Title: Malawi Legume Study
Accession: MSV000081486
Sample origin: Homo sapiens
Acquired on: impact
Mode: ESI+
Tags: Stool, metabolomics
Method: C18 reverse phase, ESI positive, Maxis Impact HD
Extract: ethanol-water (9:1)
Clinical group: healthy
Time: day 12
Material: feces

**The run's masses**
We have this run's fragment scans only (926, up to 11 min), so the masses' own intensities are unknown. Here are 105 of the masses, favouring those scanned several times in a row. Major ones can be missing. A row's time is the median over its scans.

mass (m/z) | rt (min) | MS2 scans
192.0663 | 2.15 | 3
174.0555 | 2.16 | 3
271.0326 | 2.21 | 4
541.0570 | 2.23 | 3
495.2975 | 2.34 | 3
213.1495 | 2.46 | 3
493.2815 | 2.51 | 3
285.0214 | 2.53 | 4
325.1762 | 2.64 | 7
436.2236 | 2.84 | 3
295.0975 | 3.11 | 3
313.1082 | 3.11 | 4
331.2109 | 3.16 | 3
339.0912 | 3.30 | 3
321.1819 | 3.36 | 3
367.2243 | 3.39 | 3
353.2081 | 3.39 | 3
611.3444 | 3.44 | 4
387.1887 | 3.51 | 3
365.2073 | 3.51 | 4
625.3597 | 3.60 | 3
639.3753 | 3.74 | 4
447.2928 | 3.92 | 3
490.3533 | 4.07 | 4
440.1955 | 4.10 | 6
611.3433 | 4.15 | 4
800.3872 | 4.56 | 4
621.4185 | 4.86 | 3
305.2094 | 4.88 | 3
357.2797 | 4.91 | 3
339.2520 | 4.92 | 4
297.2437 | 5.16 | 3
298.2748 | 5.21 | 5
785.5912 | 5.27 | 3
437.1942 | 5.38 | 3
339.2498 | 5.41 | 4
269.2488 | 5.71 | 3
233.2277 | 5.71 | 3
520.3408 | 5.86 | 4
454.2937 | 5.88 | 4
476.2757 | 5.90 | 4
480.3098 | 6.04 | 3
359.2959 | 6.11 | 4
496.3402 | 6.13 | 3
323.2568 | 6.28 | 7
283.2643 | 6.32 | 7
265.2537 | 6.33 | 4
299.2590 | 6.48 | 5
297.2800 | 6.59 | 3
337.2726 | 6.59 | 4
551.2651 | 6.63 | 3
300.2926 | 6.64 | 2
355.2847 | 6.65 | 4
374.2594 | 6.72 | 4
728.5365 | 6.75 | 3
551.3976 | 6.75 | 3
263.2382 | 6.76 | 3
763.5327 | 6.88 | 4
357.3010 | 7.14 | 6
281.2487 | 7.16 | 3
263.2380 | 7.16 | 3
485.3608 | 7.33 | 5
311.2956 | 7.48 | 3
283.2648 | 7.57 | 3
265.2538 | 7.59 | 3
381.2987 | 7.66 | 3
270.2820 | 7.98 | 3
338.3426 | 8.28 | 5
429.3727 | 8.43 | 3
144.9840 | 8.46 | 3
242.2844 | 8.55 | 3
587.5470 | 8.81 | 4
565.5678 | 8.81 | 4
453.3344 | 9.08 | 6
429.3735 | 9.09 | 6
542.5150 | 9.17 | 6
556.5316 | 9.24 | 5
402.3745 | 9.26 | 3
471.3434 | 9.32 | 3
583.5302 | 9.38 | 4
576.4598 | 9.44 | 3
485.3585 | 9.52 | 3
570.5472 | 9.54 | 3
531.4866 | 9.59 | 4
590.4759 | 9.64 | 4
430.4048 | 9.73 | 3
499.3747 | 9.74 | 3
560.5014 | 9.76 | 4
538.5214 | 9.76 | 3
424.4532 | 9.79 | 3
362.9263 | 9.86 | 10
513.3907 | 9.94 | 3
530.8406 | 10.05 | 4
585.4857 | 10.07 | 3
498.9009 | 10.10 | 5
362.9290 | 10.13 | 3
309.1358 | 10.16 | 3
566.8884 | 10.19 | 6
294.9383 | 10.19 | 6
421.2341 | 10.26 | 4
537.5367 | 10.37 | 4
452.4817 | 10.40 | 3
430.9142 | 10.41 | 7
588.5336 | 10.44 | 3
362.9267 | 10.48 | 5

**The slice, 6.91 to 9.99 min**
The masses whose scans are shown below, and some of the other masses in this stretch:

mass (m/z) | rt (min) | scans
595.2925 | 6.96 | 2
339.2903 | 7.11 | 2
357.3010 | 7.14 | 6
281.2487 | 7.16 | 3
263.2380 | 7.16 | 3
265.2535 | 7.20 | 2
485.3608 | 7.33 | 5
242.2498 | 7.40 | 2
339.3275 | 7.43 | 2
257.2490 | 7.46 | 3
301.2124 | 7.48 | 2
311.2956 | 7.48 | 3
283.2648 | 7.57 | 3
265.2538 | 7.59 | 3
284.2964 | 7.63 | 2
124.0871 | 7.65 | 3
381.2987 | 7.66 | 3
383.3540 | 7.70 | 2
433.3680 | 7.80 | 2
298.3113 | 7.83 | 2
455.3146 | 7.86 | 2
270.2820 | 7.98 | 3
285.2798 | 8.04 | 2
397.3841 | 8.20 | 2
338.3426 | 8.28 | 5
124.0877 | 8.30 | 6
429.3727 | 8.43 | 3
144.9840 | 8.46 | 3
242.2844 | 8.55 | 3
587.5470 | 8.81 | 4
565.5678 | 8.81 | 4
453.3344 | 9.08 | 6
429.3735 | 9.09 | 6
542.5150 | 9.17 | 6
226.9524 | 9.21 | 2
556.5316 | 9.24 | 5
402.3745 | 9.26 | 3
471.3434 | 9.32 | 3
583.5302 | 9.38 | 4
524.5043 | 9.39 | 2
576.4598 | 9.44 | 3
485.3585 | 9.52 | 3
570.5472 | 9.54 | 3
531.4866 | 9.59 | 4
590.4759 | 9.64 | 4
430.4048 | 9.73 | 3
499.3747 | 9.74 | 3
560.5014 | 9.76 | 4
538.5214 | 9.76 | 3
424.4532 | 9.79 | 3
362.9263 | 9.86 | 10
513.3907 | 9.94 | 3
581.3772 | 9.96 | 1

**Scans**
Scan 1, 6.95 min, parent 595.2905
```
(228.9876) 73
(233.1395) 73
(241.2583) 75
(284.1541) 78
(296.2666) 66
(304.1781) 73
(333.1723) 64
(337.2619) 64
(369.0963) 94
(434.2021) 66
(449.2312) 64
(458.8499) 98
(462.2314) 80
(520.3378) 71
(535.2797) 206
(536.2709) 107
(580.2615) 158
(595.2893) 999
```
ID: Neutral losses: C6H10O4 to 449.2312.

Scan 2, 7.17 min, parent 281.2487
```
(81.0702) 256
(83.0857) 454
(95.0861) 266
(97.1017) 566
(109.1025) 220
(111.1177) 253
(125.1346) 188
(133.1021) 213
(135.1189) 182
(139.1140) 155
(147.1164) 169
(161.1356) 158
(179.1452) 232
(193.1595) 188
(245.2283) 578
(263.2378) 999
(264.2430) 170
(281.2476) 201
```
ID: Fragments: 263.2378 C18H31O+, 245.2283 C18H29+, 97.1017 C7H13+. C18H33O2+; most likely C18H32O2 as [M+H]+. No structure assigned. Class: Fatty Acyls.

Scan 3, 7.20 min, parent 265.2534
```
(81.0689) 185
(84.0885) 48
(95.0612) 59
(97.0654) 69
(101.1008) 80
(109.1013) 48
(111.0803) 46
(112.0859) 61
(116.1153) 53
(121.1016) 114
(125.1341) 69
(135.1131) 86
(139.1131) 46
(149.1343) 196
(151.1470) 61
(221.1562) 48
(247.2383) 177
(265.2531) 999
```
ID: Ion formula C18H33O+; adduct and structure open.

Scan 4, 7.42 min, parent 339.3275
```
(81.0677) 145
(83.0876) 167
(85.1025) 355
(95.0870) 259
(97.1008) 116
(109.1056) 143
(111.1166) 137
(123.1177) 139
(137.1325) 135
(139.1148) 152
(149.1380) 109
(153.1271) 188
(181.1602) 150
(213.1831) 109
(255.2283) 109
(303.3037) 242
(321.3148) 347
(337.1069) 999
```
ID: Peaks explained: 321.3148 C22H41O+, 85.1025 C6H13+. Ion formula C22H43O2+; adduct and structure open.

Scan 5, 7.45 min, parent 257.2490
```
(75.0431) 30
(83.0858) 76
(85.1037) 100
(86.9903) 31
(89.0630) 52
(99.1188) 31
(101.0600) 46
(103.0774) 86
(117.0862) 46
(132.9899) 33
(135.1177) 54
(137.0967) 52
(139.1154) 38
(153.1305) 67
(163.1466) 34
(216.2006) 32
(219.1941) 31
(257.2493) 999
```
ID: Assigned ions: 135.1177 C10H15+, 83.0858 C6H11+. Ion formula C16H33O2+; adduct and structure open.

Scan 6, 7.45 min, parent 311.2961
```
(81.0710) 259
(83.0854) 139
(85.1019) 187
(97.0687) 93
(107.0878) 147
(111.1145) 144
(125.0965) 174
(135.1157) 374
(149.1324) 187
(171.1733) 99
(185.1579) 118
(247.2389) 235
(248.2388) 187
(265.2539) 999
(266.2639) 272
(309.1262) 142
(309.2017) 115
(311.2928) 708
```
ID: Neutral losses: C2H6O to 265.2539. Small ions: 85.1019 C6H13+, 83.0854 C6H11+, 81.0710 C6H9+.

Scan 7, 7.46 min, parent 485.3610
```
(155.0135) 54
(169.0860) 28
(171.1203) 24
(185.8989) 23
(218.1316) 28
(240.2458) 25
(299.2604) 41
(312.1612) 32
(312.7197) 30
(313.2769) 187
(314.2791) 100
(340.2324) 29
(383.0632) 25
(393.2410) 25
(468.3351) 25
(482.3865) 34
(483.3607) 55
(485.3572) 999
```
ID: Neutral losses: NH3 to 468.3351.

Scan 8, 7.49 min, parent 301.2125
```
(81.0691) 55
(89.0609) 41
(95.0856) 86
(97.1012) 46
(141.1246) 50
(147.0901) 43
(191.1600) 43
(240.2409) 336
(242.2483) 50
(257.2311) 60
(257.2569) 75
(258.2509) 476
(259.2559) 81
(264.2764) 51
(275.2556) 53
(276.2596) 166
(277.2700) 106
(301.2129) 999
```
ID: Small ions: 97.1012 C7H13+, 95.0856 C7H11+, 89.0609 C4H9O2+.

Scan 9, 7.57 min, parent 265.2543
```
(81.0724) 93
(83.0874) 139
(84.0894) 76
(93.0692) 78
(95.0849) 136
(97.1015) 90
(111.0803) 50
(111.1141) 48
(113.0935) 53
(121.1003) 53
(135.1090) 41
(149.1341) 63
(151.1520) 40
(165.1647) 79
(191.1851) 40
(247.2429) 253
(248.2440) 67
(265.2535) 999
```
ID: Peaks explained: 247.2429 C18H31+, 165.1647 C12H21+, 149.1341 C11H17+, 97.1015 C7H13+. Ion formula C18H33O+; adduct and structure open.

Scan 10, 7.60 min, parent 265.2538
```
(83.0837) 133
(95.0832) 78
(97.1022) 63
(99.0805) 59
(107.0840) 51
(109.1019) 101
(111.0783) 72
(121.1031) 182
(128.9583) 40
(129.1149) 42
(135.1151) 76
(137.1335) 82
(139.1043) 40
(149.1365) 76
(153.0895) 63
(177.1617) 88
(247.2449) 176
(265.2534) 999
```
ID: Fragment formulas: 247.2449 C18H31+, 137.1335 C10H17+, 109.1019 C8H13+, 99.0805 C6H11O+, 97.1022 C7H13+. Ion formula C18H33O+; adduct and structure open.

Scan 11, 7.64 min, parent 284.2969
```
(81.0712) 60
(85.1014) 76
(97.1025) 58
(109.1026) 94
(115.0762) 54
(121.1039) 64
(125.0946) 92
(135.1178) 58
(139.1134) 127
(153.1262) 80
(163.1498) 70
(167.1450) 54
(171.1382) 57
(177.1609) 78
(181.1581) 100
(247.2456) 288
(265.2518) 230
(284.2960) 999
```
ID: Peaks explained: 139.1134 C9H15O+, 109.1026 C8H13+. Ion formula C18H38NO+; adduct and structure open.

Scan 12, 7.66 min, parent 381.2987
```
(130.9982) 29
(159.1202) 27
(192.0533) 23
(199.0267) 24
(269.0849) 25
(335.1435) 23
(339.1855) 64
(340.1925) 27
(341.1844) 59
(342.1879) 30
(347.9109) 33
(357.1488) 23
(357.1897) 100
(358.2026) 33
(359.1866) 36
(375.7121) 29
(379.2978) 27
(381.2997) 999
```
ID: Best ion formula, uncertain: C23H41O4+. This scan alone may not settle the call.

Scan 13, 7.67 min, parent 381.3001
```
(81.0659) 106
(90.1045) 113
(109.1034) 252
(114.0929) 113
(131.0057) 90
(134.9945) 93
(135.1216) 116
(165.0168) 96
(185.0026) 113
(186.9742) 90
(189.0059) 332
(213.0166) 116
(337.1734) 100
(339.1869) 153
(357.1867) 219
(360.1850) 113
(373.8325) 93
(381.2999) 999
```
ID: Best ion formula, uncertain: C23H41O4+. This scan alone may not settle the call. Much of the strong signal is not assigned to this ion.

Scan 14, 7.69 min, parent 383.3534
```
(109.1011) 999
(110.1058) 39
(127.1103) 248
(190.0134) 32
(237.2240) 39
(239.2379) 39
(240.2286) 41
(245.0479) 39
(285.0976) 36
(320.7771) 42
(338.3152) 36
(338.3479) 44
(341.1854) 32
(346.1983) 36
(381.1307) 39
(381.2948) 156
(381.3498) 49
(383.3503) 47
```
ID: Ion formula C24H47O3+; adduct and structure open. This scan alone may not settle the call.

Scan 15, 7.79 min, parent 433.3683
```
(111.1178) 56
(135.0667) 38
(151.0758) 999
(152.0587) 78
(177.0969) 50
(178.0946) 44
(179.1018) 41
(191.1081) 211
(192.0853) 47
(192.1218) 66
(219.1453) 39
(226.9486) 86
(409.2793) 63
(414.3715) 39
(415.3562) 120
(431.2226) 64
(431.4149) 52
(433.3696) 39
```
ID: Assigned product ions: 191.1081 C12H15O2+, 151.0758 C9H11O2+. Best ion formula, uncertain: C28H49O3+. Class: Prenol lipids.
Chance of each structure for C28H48O3 [M+H]+: 13'-Hydroxy-gamma-tocopherol, Cc1c(O)cc2c(c1C)OC(C)(CCCC(C)CCCC(C)CCCC(C)CO)CC2: 0.18; Cc1cc2c(c(C)c1O)CCC(CO)(CCCC(C)CCCC(C)CCCC(C)C)O2 (in silico): 0.03; none of these: 0.79

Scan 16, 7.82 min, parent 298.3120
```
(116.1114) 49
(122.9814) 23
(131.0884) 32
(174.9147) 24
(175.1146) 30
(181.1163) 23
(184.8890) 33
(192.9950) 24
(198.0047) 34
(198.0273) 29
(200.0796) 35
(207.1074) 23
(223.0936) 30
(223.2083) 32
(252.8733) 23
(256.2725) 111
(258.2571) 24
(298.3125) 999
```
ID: Ion formula C19H40NO+; adduct and structure open. This scan alone may not settle the call.

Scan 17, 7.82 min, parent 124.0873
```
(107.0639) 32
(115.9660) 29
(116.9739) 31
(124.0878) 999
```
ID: Ion formula C6H10N3+; adduct and structure open. This scan alone may not settle the call.

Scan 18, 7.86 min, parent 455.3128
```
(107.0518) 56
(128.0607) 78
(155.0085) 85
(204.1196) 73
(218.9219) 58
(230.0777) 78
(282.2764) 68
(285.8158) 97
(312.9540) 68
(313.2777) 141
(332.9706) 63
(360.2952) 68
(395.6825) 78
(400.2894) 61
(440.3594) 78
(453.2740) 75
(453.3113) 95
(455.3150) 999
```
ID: Best ion formula, uncertain: C27H44NaO4+. This ion alone may not settle the call.

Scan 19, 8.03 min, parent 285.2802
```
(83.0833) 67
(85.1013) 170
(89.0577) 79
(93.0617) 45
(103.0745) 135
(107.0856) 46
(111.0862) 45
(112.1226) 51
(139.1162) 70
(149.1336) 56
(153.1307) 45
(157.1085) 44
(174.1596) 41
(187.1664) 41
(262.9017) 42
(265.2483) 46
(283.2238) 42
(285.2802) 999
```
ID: Fragment formulas: 149.1336 C11H17+, 107.0856 C8H11+, 85.1013 C6H13+. Ion formula C18H37O2+; adduct and structure open.

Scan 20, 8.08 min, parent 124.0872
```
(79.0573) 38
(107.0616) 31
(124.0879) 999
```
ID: Ion formula C6H10N3+; adduct and structure open. This scan alone may not settle the call.

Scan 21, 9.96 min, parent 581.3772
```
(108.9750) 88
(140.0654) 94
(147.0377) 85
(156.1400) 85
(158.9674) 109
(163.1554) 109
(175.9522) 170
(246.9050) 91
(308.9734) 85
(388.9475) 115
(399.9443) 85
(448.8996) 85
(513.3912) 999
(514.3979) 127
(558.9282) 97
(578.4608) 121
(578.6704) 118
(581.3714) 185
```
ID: Small ions: 163.1554 C6H19N4O+, 156.1400 C9H18NO+.

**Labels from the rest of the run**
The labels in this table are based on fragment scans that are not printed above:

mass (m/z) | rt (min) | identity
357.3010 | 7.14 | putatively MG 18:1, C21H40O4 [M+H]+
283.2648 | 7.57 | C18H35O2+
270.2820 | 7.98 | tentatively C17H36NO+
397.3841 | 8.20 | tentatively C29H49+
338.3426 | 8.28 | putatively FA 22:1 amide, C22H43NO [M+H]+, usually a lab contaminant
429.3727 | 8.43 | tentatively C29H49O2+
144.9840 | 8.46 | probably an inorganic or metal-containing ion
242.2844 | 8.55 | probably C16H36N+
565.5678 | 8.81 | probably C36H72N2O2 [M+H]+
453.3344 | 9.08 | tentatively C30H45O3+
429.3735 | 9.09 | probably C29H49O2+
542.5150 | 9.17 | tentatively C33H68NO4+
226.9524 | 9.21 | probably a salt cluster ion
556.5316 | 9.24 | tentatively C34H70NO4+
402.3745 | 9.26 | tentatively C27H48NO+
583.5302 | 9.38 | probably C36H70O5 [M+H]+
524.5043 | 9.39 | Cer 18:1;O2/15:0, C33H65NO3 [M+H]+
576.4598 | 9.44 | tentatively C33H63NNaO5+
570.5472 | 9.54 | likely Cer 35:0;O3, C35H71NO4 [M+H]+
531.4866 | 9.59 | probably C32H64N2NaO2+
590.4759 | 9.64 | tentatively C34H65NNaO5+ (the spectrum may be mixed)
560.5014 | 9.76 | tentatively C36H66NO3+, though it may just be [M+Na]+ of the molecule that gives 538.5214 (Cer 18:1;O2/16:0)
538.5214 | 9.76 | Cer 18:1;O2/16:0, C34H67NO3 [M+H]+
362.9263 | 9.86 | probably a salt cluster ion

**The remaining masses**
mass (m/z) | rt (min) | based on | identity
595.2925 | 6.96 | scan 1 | unlabelled
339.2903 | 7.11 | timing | probably [M+H-H2O]+ of the molecule that gives 357.3010 (putatively MG 18:1)
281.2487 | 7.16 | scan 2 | probably C18H32O2 [M+H]+
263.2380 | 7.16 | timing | probably [M+H-H2O]+ of the molecule that gives 281.2487 (C18H32O2)
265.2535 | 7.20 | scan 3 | probably C18H33O+
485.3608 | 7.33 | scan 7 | unlabelled
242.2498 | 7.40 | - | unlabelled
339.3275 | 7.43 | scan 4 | probably C22H43O2+
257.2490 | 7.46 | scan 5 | probably C16H33O2+
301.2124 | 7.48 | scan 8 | unlabelled
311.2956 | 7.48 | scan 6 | unlabelled
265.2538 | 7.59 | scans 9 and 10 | probably C18H33O+
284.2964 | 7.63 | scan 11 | probably C18H38NO+
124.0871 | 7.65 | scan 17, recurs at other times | probably C6H10N3+ (perhaps background, or a peak's tail)
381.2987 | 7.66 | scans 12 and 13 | tentatively C23H41O4+
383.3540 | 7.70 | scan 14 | probably C24H47O3+
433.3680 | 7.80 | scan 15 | tentatively C28H49O3+
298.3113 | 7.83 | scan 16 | probably C19H40NO+
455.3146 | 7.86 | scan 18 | tentatively C27H44NaO4+
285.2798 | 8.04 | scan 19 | probably C18H37O2+
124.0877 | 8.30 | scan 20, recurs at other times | probably C6H10N3+ (perhaps background, or a peak's tail)
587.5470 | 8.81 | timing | probably [M+Na]+ of the molecule that gives 565.5678 (C36H72N2O2)
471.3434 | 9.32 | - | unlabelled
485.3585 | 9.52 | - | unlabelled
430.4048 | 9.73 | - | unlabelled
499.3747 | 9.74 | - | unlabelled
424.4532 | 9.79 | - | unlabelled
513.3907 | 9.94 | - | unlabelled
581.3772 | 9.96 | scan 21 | unlabelled

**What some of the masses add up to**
- At 7.14 min, 2 masses probably come from one molecule, putatively MG 18:1 (C21H40O4): 357.3010 [M+H]+ and 339.2903 [M+H-H2O]+.
- At 7.16 min, 2 masses probably come from one molecule, C18H32O2: 281.2487 [M+H]+ and 263.2380 [M+H-H2O]+.
- At 8.81 min, 2 masses probably come from one molecule, C36H72N2O2: 565.5678 [M+H]+ and 587.5470 [M+Na]+.